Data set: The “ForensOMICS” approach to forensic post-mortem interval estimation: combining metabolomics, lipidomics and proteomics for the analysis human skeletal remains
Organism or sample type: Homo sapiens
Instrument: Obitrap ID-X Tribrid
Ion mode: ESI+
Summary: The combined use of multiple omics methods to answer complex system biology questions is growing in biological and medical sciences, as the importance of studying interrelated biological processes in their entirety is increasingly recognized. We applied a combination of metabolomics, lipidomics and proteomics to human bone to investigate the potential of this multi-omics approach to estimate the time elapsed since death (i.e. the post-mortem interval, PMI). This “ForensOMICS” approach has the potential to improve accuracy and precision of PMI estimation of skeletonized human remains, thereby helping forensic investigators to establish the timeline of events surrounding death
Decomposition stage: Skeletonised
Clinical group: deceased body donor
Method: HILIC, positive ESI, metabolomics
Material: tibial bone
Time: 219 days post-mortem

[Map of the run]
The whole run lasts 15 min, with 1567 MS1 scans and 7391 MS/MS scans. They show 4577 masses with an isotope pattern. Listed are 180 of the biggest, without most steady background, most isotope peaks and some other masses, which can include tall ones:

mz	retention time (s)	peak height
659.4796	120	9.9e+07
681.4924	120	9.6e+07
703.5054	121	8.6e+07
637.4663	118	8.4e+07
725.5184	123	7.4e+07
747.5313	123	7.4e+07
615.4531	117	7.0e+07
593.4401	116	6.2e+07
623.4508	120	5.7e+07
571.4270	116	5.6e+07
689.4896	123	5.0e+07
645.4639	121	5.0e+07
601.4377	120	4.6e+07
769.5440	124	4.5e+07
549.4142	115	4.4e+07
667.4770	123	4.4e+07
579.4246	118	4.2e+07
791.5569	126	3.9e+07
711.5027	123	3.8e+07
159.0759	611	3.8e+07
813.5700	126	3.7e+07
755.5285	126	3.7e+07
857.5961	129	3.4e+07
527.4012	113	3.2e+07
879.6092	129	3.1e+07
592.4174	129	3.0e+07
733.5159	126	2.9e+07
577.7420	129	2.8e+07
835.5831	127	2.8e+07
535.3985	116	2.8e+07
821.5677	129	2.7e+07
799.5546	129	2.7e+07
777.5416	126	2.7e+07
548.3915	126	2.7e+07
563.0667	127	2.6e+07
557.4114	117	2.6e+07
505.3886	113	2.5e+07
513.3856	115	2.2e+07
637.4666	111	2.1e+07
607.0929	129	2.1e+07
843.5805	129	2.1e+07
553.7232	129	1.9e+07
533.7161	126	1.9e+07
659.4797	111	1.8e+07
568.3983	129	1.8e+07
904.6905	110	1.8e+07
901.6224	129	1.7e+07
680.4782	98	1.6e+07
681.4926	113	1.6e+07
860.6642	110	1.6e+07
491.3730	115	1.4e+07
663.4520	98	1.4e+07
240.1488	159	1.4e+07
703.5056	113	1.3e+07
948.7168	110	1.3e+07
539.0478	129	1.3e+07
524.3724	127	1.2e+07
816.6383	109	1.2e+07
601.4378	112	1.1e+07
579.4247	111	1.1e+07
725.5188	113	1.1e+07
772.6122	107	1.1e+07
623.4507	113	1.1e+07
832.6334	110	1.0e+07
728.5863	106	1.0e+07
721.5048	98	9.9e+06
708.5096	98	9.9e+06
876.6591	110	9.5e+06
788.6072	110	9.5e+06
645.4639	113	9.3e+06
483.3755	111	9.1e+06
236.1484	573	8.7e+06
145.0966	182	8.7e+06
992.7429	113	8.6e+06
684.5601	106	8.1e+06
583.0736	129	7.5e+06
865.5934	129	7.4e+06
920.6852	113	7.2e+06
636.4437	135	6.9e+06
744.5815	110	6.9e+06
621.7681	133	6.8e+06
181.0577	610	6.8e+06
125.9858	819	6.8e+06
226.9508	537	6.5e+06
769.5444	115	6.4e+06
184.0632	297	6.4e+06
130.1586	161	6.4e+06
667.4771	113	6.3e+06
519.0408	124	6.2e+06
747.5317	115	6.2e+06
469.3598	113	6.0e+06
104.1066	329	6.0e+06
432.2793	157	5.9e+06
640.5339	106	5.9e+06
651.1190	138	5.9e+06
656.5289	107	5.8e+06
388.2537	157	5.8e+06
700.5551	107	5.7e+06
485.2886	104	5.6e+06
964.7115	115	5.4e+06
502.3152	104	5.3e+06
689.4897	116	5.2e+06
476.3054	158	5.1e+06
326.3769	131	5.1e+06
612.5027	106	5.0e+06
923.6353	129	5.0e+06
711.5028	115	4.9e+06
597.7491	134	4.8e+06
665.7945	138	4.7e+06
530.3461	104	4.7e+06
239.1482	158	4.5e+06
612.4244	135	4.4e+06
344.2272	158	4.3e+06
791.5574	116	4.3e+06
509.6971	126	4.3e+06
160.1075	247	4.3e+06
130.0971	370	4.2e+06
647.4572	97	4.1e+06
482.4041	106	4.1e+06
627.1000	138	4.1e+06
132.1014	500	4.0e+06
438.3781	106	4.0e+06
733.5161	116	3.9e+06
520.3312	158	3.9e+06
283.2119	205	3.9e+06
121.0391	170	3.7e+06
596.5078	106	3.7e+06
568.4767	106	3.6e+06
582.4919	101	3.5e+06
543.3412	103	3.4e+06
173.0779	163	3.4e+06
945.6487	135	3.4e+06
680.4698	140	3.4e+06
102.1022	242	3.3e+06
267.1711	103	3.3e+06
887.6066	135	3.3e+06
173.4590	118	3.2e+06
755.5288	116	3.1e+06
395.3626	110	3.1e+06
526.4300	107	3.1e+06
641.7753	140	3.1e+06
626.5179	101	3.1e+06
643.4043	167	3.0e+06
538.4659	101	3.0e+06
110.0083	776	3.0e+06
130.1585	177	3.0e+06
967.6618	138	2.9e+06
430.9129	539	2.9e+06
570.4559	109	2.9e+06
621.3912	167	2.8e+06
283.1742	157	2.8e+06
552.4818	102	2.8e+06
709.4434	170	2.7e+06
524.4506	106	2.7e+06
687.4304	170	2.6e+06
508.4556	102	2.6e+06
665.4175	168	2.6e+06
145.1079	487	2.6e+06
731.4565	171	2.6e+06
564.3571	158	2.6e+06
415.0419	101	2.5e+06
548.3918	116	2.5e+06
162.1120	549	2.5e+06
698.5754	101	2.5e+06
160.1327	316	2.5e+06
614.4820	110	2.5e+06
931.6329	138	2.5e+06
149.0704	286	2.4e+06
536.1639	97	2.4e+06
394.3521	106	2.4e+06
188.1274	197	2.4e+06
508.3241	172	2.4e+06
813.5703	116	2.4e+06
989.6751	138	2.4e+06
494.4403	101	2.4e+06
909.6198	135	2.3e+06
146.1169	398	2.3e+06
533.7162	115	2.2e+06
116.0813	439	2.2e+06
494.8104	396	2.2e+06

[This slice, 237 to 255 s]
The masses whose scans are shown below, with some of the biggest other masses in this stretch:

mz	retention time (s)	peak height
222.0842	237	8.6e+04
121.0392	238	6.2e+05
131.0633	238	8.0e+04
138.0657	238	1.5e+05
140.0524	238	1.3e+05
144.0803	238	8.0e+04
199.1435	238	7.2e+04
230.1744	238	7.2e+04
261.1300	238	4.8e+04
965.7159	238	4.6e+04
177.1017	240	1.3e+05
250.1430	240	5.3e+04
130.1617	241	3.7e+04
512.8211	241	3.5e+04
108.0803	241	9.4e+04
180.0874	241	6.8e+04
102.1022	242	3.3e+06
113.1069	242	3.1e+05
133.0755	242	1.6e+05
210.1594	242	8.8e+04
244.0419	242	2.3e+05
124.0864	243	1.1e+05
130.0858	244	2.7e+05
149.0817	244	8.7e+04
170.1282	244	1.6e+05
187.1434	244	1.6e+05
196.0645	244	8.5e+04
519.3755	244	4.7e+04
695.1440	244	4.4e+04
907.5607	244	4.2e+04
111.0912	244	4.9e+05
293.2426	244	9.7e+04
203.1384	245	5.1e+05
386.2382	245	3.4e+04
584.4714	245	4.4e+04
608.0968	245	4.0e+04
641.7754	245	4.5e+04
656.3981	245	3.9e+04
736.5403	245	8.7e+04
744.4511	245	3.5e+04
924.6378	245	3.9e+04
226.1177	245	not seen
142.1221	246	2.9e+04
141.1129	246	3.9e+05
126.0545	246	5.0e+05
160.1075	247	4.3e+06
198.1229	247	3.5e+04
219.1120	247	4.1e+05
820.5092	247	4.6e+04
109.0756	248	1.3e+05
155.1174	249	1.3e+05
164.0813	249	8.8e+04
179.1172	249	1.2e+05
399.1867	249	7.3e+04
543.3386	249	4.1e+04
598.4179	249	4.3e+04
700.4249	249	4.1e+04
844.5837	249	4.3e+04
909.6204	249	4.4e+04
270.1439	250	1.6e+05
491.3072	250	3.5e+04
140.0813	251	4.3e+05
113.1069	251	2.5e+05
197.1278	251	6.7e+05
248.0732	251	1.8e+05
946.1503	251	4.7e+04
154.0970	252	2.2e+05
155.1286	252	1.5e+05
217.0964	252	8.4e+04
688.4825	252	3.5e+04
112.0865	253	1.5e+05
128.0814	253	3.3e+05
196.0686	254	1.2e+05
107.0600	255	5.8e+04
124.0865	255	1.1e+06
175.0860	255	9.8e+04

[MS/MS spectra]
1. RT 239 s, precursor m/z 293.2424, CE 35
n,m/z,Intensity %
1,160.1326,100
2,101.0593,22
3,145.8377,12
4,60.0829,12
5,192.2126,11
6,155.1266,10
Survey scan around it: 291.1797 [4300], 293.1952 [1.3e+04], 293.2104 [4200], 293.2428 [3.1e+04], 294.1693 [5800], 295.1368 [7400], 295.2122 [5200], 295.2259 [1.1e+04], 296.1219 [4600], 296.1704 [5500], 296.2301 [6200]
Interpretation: [M+H]+ of C14H32N2O4; best candidate, uncertain: Edetol, CC(O)CN(CCN(CC(C)O)CC(C)O)CC(C)O. (p = 0.69).
Fragment ions: 101.0593 = C5H9O2+ | 160.1326 = C8H18NO2+
Possible structures for C14H32N2O4 [M+H]+ (probability): Edetol, CC(O)CN(CCN(CC(C)O)CC(C)O)CC(C)O 69% | OCCCN(CCCO)CCN(CCCO)CCCO 13% | not listed 18%

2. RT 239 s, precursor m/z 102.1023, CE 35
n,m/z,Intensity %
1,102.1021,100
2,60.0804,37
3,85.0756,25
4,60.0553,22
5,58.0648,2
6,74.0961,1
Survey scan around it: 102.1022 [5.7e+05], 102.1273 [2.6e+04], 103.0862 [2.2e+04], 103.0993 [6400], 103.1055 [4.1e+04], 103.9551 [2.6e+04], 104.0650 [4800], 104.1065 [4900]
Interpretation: [M+H]+ of C4H11N3; best candidate, uncertain: 2-propylguanidine, CCCN=C(N)N. (p = 0.53).
Fragment ions: 58.0648 = C3H8N+ (CH4N2 lost) | 60.0804 = C3H10N+ (CH2N2 lost) | 85.0756 = C4H9N2+ (NH3 lost) | 102.1021 = precursor
Possible structures for C4H11N3 [M+H]+ (probability): 2-propylguanidine, CCCN=C(N)N 53% | not listed 47%

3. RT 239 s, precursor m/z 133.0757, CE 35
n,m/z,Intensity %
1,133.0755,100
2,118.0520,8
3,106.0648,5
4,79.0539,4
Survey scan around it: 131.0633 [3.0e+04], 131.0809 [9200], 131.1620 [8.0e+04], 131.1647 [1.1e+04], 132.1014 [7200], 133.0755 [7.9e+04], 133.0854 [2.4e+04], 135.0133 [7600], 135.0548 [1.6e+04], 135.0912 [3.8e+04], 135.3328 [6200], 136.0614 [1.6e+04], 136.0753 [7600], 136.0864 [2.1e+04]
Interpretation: [M+H]+ of C8H8N2; best candidate, uncertain: 5-Methylbenzimidazole, Cc1ccc2nc[nH]c2c1. (p = 0.57).
Fragment ions: 79.0539 = C6H7+ (C2H2N2 lost) | 106.0648 = C7H8N+ (HCN lost) | 118.0520 = C7H6N2+• | 133.0755 = precursor
Possible structures for C8H8N2 [M+H]+ (probability): 5-Methylbenzimidazole, Cc1ccc2nc[nH]c2c1 57% | 4-methyl-1H-benzimidazole, Cc1cccc2[nH]cnc12 13% | not listed 30%

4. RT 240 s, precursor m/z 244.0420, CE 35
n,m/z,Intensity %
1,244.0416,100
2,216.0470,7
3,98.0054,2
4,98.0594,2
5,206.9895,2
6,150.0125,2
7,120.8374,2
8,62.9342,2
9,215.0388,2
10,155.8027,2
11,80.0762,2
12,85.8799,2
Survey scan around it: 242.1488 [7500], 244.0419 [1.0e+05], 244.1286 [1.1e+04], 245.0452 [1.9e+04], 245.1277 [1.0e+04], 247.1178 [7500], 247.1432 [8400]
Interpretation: Tentative composition C13H10NO2S+. (p = 0.51).
Fragment ions: 98.0054 = C4H4NS+ | 150.0125 = C8H6OS+• | 215.0388 = C12H9NOS+• | 216.0470 = C12H10NOS+ (CO lost) | 244.0416 = precursor

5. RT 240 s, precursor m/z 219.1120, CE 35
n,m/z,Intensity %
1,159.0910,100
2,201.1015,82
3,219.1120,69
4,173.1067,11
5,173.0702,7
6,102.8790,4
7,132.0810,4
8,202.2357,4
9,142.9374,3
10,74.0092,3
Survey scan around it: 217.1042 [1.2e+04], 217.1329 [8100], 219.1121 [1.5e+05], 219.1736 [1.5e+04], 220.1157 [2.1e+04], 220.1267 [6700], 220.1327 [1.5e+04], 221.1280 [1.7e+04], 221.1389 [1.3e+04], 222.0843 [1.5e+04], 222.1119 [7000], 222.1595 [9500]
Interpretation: C12H15N2O2+; most likely C12H14N2O2 as [M+H]+. No structure assigned. (p = 0.96).
Fragment ions: 159.0910 = C10H11N2+ (C2H4O2 lost) | 173.0702 = C10H9N2O+ (C2H6O lost) | 173.1067 = C11H13N2+ (CH2O2 lost) | 201.1015 = C12H13N2O+ (H2O lost) | 219.1120 = precursor
Possible structures for C12H14N2O2 [M+H]+ (probability): 3-(5,6-dimethyl-1H-benzimidazol-2-yl)propanoic acid, Cc1cc2nc(CCC(=O)O)[nH]c2cc1C 23% | not listed 77%

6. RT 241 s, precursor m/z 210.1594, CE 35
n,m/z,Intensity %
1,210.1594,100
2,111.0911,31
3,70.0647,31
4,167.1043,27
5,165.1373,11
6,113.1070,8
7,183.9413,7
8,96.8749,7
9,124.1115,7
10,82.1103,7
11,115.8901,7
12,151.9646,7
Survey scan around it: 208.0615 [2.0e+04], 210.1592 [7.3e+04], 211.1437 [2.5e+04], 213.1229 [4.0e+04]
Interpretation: C11H20N3O+; most likely C11H19N3O as [M+H]+. No structure assigned. (p = 0.85).
Fragment ions: 70.0647 = C4H8N+ | 111.0911 = C6H11N2+ (C5H9NO lost) | 113.1070 = C6H13N2+ (C5H7NO lost) | 124.1115 = C8H14N+ (C3H6N2O lost) | 165.1373 = C10H17N2+ (CH3NO lost) | 167.1043 = C8H13N3O+• | 210.1594 = precursor
Possible structures for C11H19N3O [M+H]+ (probability): ethirimol, CCCCc1c(C)[nH]c(NCC)nc1=O 41% | not listed 59%

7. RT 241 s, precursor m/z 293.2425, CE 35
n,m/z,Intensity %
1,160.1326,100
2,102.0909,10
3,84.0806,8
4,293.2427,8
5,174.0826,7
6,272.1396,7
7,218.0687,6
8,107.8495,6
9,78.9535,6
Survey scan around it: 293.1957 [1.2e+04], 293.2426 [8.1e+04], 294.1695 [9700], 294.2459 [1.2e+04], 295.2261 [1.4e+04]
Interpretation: Likely Edetol, CC(O)CN(CCN(CC(C)O)CC(C)O)CC(C)O (C14H32N2O4, [M+H]+). (p = 0.84).
Fragment ions: 84.0806 = C5H10N+ | 102.0909 = C5H12NO+ | 160.1326 = C8H18NO2+ (piece *CCN(CC(C)O)CC(C)O) | 293.2427 = precursor
Possible structures for C14H32N2O4 [M+H]+ (probability): Edetol, CC(O)CN(CCN(CC(C)O)CC(C)O)CC(C)O 84% | not listed 16%

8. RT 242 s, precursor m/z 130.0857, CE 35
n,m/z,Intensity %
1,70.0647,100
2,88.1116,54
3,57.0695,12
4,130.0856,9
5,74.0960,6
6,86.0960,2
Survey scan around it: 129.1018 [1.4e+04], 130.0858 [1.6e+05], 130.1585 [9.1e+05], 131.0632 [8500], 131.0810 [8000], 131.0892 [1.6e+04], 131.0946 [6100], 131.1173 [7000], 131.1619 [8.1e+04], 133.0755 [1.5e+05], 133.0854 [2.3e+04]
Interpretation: C6H12NO2+; most likely C6H11NO2 as [M+H]+. No structure assigned. (p = 0.94).
Fragment ions: 57.0695 = C4H9+ (C2H3NO2 lost) | 70.0647 = C4H8N+ (C2H4O2 lost) | 74.0960 = C4H12N+ (C2O2 lost) | 130.0856 = precursor

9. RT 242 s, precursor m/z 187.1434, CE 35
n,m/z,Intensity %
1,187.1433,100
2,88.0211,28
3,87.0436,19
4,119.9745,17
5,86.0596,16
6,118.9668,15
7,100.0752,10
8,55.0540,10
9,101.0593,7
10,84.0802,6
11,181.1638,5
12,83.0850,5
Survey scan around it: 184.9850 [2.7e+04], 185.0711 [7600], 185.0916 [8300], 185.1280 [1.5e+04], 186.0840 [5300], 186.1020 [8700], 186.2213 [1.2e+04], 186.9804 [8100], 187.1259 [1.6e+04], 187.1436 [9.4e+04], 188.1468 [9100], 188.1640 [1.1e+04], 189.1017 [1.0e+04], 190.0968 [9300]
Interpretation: Tentative composition C9H19N2O2+. A better scan would help confirm this. (p = 0.78).
Fragment ions: 55.0540 = C4H7+ | 83.0850 = C6H11+ | 84.0802 = C5H10N+ | 86.0596 = C4H8NO+ | 87.0436 = C4H7O2+ | 100.0752 = C5H10NO+ (C4H9NO lost) | 101.0593 = C5H9O2+ (C4H10N2 lost) | 187.1433 = precursor

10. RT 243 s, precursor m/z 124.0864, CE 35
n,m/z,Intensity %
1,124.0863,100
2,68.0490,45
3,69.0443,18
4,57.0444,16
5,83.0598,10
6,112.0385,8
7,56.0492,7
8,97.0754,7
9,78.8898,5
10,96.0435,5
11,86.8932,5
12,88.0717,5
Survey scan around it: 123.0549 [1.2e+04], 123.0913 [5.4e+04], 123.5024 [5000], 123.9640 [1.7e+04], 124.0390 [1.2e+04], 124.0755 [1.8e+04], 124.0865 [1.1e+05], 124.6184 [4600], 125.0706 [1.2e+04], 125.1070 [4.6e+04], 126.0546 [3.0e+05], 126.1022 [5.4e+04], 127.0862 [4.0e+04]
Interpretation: C6H10N3+; most likely C6H9N3 as [M+H]+. No structure assigned. (p = 0.72).
Fragment ions: 56.0492 = C3H6N+ (C3H4N2 lost) | 57.0444 = C2H5N2+ (C4H5N lost) | 68.0490 = C4H6N+ (C2H4N2 lost) | 69.0443 = C3H5N2+ (C3H5N lost) | 83.0598 = C4H7N2+ (C2H3N lost) | 97.0754 = C5H9N2+ (HCN lost) | 124.0863 = precursor

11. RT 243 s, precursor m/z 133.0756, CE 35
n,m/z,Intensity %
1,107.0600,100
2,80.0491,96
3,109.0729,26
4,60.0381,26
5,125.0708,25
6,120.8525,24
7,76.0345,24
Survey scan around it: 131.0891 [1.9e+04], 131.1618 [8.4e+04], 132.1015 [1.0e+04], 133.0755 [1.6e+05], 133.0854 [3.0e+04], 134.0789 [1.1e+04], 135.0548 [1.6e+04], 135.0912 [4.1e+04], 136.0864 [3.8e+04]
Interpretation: Tentative composition C8H9N2+. (p = 0.77).
Fragment ions: 80.0491 = C5H6N+ (C3H3N lost) | 107.0600 = C6H7N2+ (C2H2 lost)
Possible structures (probability): 2-[1-(azet-2-yl)ethyl]azete, CC(C1=NC=C1)C1=NC=C1 as [M+H]+ 26% | 2-Acetyl-3-ethylpyrazine, CCc1nccnc1C(C)=O as [M+H-H2O]+ 10% | 2,4-bis(ethenyl)pyrimidine, C=Cc1ccnc(C=C)n1 as [M+H]+ 7% | 4-Methylpyrrolo[1,2-a]pyrazine, Cc1cncc2cccn12 as [M+H]+ 5% | not listed 52%

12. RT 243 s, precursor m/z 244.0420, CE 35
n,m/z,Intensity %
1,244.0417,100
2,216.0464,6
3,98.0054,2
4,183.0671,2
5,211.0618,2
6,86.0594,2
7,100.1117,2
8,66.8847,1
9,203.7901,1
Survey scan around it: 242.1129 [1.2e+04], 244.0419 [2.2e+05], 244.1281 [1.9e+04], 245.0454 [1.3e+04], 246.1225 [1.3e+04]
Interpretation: Formula only (level 4): C13H9NO2S, [M+H]+.
Fragment ions: 98.0054 = C4H4NS+ | 183.0671 = C12H9NO+• | 211.0618 = C13H9NO2+• | 216.0464 = C12H10NOS+ (CO lost) | 244.0417 = precursor

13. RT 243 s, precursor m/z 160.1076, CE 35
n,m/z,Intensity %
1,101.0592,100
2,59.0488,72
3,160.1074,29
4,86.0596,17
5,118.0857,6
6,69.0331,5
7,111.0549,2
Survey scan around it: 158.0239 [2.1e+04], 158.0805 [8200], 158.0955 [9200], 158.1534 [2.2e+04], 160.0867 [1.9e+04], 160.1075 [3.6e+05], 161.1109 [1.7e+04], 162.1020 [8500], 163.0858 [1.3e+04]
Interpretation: C6H14N3O2+; most likely C6H13N3O2 as [M+H]+. No structure assigned. (p = 1.00).
Fragment ions: 59.0488 = C3H7O+ | 69.0331 = C4H5O+ (C2H9N3O lost) | 86.0596 = C4H8NO+ (C2H6N2O lost) | 101.0592 = C5H9O2+ (CH5N3 lost) | 118.0857 = C5H12NO2+ (CH2N2 lost) | 160.1074 = precursor
Possible structures for C6H13N3O2 [M+H]+ (probability): Guanidinobutyric acid methyl ester, COC(=O)CCCNC(=N)N 49% | not listed 51%

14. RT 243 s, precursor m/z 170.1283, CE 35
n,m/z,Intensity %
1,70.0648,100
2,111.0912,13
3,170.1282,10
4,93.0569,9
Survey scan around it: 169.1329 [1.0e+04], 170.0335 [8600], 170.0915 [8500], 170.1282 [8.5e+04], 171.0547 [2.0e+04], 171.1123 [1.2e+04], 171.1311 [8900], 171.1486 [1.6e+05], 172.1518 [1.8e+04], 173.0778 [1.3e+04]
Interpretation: C8H16N3O+; most likely C8H15N3O as [M+H]+. No structure assigned. (p = 0.93).
Fragment ions: 70.0648 = C4H8N+ | 111.0912 = C6H11N2+ (C2H5NO lost) | 170.1282 = precursor

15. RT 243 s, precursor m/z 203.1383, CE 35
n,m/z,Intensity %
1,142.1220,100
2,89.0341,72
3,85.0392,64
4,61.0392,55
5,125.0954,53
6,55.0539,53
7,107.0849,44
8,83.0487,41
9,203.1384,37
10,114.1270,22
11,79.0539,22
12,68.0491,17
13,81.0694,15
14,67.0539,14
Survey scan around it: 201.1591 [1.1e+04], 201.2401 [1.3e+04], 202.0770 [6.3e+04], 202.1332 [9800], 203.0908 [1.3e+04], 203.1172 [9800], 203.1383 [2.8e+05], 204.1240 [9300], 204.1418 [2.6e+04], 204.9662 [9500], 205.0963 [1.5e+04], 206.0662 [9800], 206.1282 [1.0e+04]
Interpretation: C9H19N2O3+; most likely C9H18N2O3 as [M+H]+. No structure assigned. (p = 0.90).
Fragment ions: 55.0539 = C4H7+ | 67.0539 = C5H7+ | 68.0491 = C4H6N+ | 79.0539 = C6H7+ | 81.0694 = C6H9+ | 83.0487 = C5H7O+ | 85.0392 = C3H5N2O+ | 89.0341 = C2H5N2O2+ | 107.0849 = C8H11+ | 114.1270 = C7H16N+ (C2H3NO3 lost) | 125.0954 = C8H13O+ (CH6N2O2 lost) | 142.1220 = C8H16NO+ (CH3NO2 lost) | 203.1384 = precursor

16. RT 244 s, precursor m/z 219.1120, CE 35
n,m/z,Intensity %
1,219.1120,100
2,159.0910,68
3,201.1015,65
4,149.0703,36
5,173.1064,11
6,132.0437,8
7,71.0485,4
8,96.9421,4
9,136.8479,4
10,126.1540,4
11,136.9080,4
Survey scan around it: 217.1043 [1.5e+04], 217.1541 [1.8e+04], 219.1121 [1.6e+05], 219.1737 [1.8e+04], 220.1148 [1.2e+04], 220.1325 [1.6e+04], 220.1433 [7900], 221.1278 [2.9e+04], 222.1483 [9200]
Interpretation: C12H15N2O2+; most likely C12H14N2O2 as [M+H]+. No structure assigned. (p = 0.93).
Fragment ions: 71.0485 = C4H7O+ | 132.0437 = C8H6NO+ (C4H9NO lost) | 149.0703 = C8H9N2O+ (C4H6O lost) | 159.0910 = C10H11N2+ (C2H4O2 lost) | 173.1064 = C11H13N2+ (CH2O2 lost) | 201.1015 = C12H13N2O+ (H2O lost) | 219.1120 = precursor
Possible structures for C12H14N2O2 [M+H]+ (probability): 3-(5,6-dimethyl-1H-benzimidazol-2-yl)propanoic acid, Cc1cc2nc(CCC(=O)O)[nH]c2cc1C 23% | not listed 77%

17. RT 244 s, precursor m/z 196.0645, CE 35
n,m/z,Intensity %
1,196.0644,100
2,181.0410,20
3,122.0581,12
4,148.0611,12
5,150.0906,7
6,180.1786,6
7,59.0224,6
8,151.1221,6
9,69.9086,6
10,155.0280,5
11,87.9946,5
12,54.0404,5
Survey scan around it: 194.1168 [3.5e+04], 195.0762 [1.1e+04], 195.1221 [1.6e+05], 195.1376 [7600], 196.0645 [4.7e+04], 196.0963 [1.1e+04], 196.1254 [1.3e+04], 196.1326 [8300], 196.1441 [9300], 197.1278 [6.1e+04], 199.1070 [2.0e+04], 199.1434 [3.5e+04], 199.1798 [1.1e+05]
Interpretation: Tentative composition C7H10N5S+.

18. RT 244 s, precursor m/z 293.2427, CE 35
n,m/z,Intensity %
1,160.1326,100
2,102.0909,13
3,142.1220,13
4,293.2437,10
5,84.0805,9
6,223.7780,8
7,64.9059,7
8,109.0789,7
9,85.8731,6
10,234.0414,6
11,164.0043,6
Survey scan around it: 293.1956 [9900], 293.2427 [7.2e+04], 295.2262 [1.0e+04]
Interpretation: Best structure, with high confidence: Edetol, CC(O)CN(CCN(CC(C)O)CC(C)O)CC(C)O (C14H32N2O4, [M+H]+). (p = 0.91).
Fragment ions: 84.0805 = C5H10N+ | 102.0909 = C5H12NO+ | 142.1220 = C8H16NO+ | 160.1326 = C8H18NO2+ (piece *CCN(CC(C)O)CC(C)O) | 293.2437 = precursor
Possible structures for C14H32N2O4 [M+H]+ (probability): Edetol, CC(O)CN(CCN(CC(C)O)CC(C)O)CC(C)O 91% | not listed 9%

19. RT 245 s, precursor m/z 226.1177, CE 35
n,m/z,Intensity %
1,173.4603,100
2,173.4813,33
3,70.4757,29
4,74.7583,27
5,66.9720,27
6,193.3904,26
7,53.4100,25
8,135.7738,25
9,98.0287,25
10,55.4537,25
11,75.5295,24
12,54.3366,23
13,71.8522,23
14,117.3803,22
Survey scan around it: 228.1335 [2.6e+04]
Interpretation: The ion is C10H16N3O3+. A better scan would help confirm this. Much of the strong signal is not assigned to this ion.

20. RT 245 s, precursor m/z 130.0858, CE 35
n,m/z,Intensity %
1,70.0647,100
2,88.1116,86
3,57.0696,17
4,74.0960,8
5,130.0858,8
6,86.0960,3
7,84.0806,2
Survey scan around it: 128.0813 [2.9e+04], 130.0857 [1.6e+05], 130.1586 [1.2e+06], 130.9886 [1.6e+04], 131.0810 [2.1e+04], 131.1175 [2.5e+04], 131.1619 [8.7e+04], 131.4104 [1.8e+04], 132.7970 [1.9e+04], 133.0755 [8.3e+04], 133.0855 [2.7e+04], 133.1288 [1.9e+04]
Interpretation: C6H12NO2+; most likely C6H11NO2 as [M+H]+. No structure assigned. (p = 0.95).
Fragment ions: 57.0696 = C4H9+ (C2H3NO2 lost) | 70.0647 = C4H8N+ (C2H4O2 lost) | 74.0960 = C4H12N+ (C2O2 lost) | 130.0858 = precursor

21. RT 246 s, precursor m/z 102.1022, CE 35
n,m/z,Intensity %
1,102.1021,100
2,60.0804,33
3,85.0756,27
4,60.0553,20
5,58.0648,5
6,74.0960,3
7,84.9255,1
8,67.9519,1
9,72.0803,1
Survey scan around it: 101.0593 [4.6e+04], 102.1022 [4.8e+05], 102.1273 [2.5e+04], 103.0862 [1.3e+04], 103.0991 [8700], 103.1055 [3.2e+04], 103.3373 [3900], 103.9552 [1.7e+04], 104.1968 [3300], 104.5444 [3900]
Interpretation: C4H12N3+; most likely C4H11N3 as [M+H]+. No structure assigned. (p = 0.95).
Fragment ions: 58.0648 = C3H8N+ (CH4N2 lost) | 60.0804 = C3H10N+ (CH2N2 lost) | 85.0756 = C4H9N2+ (NH3 lost) | 102.1021 = precursor
Possible structures for C4H11N3 [M+H]+ (probability): 2-propylguanidine, CCCN=C(N)N 29% | not listed 71%

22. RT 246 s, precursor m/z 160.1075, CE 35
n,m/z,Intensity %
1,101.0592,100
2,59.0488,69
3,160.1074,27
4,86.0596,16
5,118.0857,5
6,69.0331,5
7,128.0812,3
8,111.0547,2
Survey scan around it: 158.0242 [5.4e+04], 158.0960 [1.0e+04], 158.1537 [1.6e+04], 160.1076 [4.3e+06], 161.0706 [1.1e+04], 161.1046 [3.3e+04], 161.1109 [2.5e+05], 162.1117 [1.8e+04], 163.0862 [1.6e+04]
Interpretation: C6H14N3O2+; most likely C6H13N3O2 as [M+H]+. No structure assigned. (p = 1.00).
Fragment ions: 59.0488 = C3H7O+ | 69.0331 = C4H5O+ (C2H9N3O lost) | 86.0596 = C4H8NO+ (C2H6N2O lost) | 101.0592 = C5H9O2+ (CH5N3 lost) | 118.0857 = C5H12NO2+ (CH2N2 lost) | 160.1074 = precursor
Possible structures for C6H13N3O2 [M+H]+ (probability): Guanidinobutyric acid methyl ester, COC(=O)CCCNC(=N)N 49% | not listed 51%

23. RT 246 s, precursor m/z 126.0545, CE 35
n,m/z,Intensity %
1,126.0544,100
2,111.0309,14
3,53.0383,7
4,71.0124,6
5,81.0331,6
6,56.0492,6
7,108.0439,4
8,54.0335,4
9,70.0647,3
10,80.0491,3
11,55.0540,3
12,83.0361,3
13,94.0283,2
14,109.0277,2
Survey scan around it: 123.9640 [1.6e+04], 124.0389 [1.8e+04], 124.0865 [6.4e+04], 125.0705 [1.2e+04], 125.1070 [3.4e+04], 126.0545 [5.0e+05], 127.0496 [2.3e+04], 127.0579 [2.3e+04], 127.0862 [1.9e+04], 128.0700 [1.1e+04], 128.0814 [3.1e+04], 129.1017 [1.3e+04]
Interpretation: The ion is C6H8NO2+. (p = 1.00).
Fragment ions: 53.0383 = C4H5+ (C2H3NO2 lost) | 54.0335 = C3H4N+ (C3H4O2 lost) | 55.0540 = C4H7+ (C2HNO2 lost) | 56.0492 = C3H6N+ (C3H2O2 lost) | 70.0647 = C4H8N+ (C2O2 lost) | 71.0124 = C3H3O2+ (C3H5N lost) | 80.0491 = C5H6N+ (CH2O2 lost) | 81.0331 = C5H5O+ (CH3NO lost) | 94.0283 = C5H4NO+ (CH4O lost) | 108.0439 = C6H6NO+ (H2O lost) | 109.0277 = C6H5O2+ (NH3 lost) | 111.0309 = C5H5NO2+• | 126.0544 = precursor

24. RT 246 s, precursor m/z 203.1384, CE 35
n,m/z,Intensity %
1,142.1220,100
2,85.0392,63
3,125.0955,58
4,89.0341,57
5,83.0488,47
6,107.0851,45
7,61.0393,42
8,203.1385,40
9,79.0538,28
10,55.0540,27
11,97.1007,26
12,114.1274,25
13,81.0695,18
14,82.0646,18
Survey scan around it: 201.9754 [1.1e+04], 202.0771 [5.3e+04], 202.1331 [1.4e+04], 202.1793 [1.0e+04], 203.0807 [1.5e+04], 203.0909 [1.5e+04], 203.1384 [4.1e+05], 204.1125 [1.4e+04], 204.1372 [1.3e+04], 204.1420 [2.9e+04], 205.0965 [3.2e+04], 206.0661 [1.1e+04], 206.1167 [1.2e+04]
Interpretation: C9H19N2O3+; most likely C9H18N2O3 as [M+H]+. No structure assigned. (p = 0.89).
Fragment ions: 55.0540 = C4H7+ | 79.0538 = C6H7+ | 81.0695 = C6H9+ | 82.0646 = C5H8N+ | 83.0488 = C5H7O+ | 85.0392 = C3H5N2O+ | 89.0341 = C2H5N2O2+ | 97.1007 = C7H13+ | 107.0851 = C8H11+ | 114.1274 = C7H16N+ (C2H3NO3 lost) | 125.0955 = C8H13O+ (CH6N2O2 lost) | 142.1220 = C8H16NO+ (CH3NO2 lost) | 203.1385 = precursor

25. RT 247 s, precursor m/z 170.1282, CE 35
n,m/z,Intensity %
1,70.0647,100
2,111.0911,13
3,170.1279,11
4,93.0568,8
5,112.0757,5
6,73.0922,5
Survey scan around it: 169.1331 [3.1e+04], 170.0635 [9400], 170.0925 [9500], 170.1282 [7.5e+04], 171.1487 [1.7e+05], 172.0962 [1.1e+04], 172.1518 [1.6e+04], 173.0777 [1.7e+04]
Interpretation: C8H16N3O+; most likely C8H15N3O as [M+H]+. No structure assigned. (p = 0.93).
Fragment ions: 70.0647 = C4H8N+ | 111.0911 = C6H11N2+ (C2H5NO lost) | 112.0757 = C6H10NO+ (C2H6N2 lost) | 170.1279 = precursor

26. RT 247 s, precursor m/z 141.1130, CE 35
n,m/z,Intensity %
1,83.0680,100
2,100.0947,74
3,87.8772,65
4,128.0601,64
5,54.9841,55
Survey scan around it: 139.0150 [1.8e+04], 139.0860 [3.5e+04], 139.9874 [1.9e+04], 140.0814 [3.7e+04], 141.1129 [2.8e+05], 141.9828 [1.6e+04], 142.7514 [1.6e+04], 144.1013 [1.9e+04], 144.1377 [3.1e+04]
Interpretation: C6H13N4+; most likely C6H12N4 as [M+H]+. No structure assigned. Much of the strong signal is not assigned to this ion.

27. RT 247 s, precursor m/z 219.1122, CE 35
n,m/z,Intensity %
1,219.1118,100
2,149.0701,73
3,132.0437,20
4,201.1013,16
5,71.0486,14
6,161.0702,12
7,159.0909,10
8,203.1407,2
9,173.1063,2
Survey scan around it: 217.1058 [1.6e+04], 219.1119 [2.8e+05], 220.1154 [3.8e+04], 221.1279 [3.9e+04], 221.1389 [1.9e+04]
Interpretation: C12H15N2O2+; most likely C12H14N2O2 as [M+H]+. No structure assigned. (p = 0.76).
Fragment ions: 71.0486 = C4H7O+ | 132.0437 = C8H6NO+ (C4H9NO lost) | 149.0701 = C8H9N2O+ (C4H6O lost) | 159.0909 = C10H11N2+ (C2H4O2 lost) | 161.0702 = C9H9N2O+ (C3H6O lost) | 201.1013 = C12H13N2O+ (H2O lost) | 219.1118 = precursor

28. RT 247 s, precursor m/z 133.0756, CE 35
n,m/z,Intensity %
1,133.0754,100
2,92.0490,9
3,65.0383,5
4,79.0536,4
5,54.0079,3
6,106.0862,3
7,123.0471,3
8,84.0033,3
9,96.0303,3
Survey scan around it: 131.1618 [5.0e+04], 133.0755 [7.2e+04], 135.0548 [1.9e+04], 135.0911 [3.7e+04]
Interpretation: The ion is C8H9N2+. (p = 0.98).
Fragment ions: 65.0383 = C5H5+ (C3H4N2 lost) | 79.0536 = C6H7+ (C2H2N2 lost) | 92.0490 = C6H6N+ (C2H3N lost) | 133.0754 = precursor

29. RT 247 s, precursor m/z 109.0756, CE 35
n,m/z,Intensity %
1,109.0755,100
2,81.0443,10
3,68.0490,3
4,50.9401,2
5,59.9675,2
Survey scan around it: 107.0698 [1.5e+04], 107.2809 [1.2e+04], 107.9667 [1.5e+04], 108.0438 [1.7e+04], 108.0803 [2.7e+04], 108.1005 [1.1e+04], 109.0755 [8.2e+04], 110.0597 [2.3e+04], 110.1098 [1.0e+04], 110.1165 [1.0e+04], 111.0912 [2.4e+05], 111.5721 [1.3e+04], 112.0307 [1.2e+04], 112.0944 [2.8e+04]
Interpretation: C6H9N2+; most likely C6H8N2 as [M+H]+. No structure assigned. (p = 0.81).
Fragment ions: 68.0490 = C4H6N+ (C2H3N lost) | 81.0443 = C4H5N2+ (C2H4 lost) | 109.0755 = precursor
Possible structures for C6H8N2 [M+H]+ (probability): 6-ethyl-1,2-diazabicyclo[3.1.0]hexa-2,4-diene, CCC1c2ccnn21 28% | 2-(2H-azirin-3-yl)butanenitrile, CCC(C#N)C1=NC1 5% | 6,7-dihydro-5H-pyrrolo[1,2-a]imidazole, c1cn2c(n1)CCC2 5% | 4-prop-2-enyl-1H-pyrazole, C=CCc1cn[nH]c1 4% | not listed 58%

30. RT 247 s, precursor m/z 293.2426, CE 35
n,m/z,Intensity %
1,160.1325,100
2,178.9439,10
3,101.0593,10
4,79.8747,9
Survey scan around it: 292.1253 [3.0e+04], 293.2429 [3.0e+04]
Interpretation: Likely Edetol, CC(O)CN(CCN(CC(C)O)CC(C)O)CC(C)O (C14H32N2O4, [M+H]+). (p = 0.76). Class: Organonitrogen compounds.
Fragment ions: 101.0593 = C5H9O2+ | 160.1325 = C8H18NO2+ (piece *CCN(CC(C)O)CC(C)O)
Possible structures for C14H32N2O4 [M+H]+ (probability): Edetol, CC(O)CN(CCN(CC(C)O)CC(C)O)CC(C)O 76% | OCCCN(CCCO)CCN(CCCO)CCCO 17% | not listed 7%

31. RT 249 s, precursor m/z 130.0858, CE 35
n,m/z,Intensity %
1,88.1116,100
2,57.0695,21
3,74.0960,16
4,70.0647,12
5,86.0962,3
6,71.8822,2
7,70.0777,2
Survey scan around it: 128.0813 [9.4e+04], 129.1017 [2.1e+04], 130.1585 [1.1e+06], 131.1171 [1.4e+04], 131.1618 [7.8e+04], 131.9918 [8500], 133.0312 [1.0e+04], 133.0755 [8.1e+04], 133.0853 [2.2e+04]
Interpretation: C6H12NO2+; most likely C6H11NO2 as [M+H]+. No structure assigned. The spectrum may be mixed.

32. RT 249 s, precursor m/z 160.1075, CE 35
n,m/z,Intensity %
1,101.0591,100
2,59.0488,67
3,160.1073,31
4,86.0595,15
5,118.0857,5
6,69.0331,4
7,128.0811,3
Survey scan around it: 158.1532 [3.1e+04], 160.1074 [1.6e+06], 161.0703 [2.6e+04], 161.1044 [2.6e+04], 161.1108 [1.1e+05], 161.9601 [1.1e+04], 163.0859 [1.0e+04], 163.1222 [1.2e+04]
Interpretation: C6H14N3O2+; most likely C6H13N3O2 as [M+H]+. No structure assigned. (p = 1.00). Class: Carboxylic acids and derivatives.
Fragment ions: 59.0488 = C3H7O+ | 86.0595 = C4H8NO+ (C2H6N2O lost) | 101.0591 = C5H9O2+ (CH5N3 lost) | 118.0857 = C5H12NO2+ (CH2N2 lost) | 160.1073 = precursor
Possible structures for C6H13N3O2 [M+H]+ (probability): Guanidinobutyric acid methyl ester, COC(=O)CCCNC(=N)N 49% | not listed 51%

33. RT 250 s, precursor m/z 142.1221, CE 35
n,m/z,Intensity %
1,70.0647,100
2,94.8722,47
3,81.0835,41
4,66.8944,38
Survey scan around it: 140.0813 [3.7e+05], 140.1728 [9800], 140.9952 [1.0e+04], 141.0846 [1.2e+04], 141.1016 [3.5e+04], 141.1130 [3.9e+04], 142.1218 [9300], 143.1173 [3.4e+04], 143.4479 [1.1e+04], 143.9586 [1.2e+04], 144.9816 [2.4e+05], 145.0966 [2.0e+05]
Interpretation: Elutes with scan 18, whose fragments include this mass, so it may be a piece formed before the scan. Going by this scan only: C8H16NO+; most likely C8H15NO as [M+H]+. No structure assigned.

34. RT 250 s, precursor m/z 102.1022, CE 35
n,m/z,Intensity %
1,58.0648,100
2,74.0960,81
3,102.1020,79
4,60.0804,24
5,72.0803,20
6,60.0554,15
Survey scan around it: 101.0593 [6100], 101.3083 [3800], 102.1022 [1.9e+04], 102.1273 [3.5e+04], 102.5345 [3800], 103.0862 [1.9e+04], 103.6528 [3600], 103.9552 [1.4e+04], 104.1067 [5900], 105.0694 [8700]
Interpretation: C4H12N3+; most likely C4H11N3 as [M+H]+. No structure assigned. (p = 0.96).
Fragment ions: 58.0648 = C3H8N+ (CH4N2 lost) | 60.0804 = C3H10N+ (CH2N2 lost) | 102.1020 = precursor

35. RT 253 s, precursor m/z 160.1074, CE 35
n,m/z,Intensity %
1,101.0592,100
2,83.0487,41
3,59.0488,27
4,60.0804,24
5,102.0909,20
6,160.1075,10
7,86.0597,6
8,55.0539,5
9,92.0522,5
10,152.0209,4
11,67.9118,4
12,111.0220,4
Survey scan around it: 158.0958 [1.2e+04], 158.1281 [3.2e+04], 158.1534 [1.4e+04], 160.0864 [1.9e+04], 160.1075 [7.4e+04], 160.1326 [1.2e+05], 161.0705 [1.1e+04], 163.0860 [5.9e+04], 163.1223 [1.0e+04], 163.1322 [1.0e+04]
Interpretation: C6H14N3O2+; most likely C6H13N3O2 as [M+H]+. No structure assigned. (p = 0.90).
Fragment ions: 55.0539 = C4H7+ | 59.0488 = C3H7O+ | 60.0804 = C3H10N+ | 83.0487 = C5H7O+ (CH7N3O lost) | 86.0597 = C4H8NO+ (C2H6N2O lost) | 101.0592 = C5H9O2+ (CH5N3 lost) | 102.0909 = C5H12NO+ (CH2N2O lost) | 160.1075 = precursor
Possible structures for C6H13N3O2 [M+H]+ (probability): Guanidinobutyric acid methyl ester, COC(=O)CCCNC(=N)N 45% | not listed 55%

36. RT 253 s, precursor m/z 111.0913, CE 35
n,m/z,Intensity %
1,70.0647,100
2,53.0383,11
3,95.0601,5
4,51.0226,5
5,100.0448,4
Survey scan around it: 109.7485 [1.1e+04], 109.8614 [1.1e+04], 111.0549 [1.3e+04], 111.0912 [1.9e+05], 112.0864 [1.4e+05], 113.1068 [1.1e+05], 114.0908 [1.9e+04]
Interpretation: The ion is C6H11N2+. (p = 0.99).
Fragment ions: 51.0226 = C4H3+ (C2H8N2 lost) | 53.0383 = C4H5+ (C2H6N2 lost) | 70.0647 = C4H8N+ (C2H3N lost) | 95.0601 = C5H7N2+ (CH4 lost)

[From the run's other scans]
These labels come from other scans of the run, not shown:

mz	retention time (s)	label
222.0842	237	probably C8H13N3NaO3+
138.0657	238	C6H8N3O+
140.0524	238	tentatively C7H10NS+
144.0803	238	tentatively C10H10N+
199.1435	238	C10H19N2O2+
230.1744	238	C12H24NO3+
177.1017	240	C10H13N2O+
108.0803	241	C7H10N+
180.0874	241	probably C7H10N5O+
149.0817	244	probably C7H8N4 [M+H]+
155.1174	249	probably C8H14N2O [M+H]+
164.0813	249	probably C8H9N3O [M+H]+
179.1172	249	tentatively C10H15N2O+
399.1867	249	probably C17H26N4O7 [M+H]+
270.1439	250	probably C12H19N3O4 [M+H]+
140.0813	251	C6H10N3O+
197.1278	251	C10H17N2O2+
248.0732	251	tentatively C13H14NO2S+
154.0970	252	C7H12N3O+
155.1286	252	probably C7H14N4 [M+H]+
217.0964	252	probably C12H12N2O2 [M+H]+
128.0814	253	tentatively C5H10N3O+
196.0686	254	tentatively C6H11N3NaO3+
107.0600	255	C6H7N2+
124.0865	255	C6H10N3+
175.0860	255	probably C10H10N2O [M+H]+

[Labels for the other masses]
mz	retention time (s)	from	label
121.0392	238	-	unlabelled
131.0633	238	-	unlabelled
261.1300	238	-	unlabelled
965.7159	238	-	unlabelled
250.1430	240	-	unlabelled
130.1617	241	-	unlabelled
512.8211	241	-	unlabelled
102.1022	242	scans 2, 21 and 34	tentatively 2-propylguanidine, C4H11N3 [M+H]+
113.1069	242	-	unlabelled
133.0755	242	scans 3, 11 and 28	tentatively 5-Methylbenzimidazole, C8H8N2 [M+H]+
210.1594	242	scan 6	probably C11H19N3O [M+H]+
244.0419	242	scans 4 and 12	probably C13H9NO2S [M+H]+
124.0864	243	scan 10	probably C6H9N3 [M+H]+
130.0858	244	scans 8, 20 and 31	probably C6H11NO2 [M+H]+
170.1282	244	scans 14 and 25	probably C8H15N3O [M+H]+
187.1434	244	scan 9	tentatively C9H19N2O2+
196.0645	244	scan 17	tentatively C7H10N5S+
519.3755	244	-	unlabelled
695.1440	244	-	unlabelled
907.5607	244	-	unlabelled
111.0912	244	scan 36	C6H11N2+
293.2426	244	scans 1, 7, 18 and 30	likely Edetol, C14H32N2O4 [M+H]+, usually a lab contaminant
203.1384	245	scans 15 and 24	probably C9H18N2O3 [M+H]+
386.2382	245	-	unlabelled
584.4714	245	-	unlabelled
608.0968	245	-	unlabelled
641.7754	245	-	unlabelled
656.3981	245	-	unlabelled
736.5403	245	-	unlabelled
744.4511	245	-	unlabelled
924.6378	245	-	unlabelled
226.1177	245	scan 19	probably C10H16N3O3+ (the spectrum may be mixed) (not in the survey scan, so doubtful)
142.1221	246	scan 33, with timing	C8H16NO+, probably an in-source fragment of the molecule that gives 203.1384 (C9H18N2O3)
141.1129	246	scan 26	probably C6H12N4 [M+H]+ (the spectrum may be mixed)
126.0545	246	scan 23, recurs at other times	C6H8NO2+ (perhaps background, or a peak's tail)
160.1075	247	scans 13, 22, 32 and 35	probably C6H13N3O2 [M+H]+
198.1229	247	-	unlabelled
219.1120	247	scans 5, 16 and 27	probably C12H14N2O2 [M+H]+
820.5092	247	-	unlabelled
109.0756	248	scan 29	probably C6H8N2 [M+H]+
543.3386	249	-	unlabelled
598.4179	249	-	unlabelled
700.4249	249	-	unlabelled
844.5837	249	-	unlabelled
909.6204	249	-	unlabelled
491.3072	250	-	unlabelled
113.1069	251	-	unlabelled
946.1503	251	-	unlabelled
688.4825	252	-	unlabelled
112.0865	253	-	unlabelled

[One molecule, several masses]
- At 245 s, 2 masses probably come from one molecule, C9H18N2O3: 203.1384 [M+H]+ and 142.1221 fragment.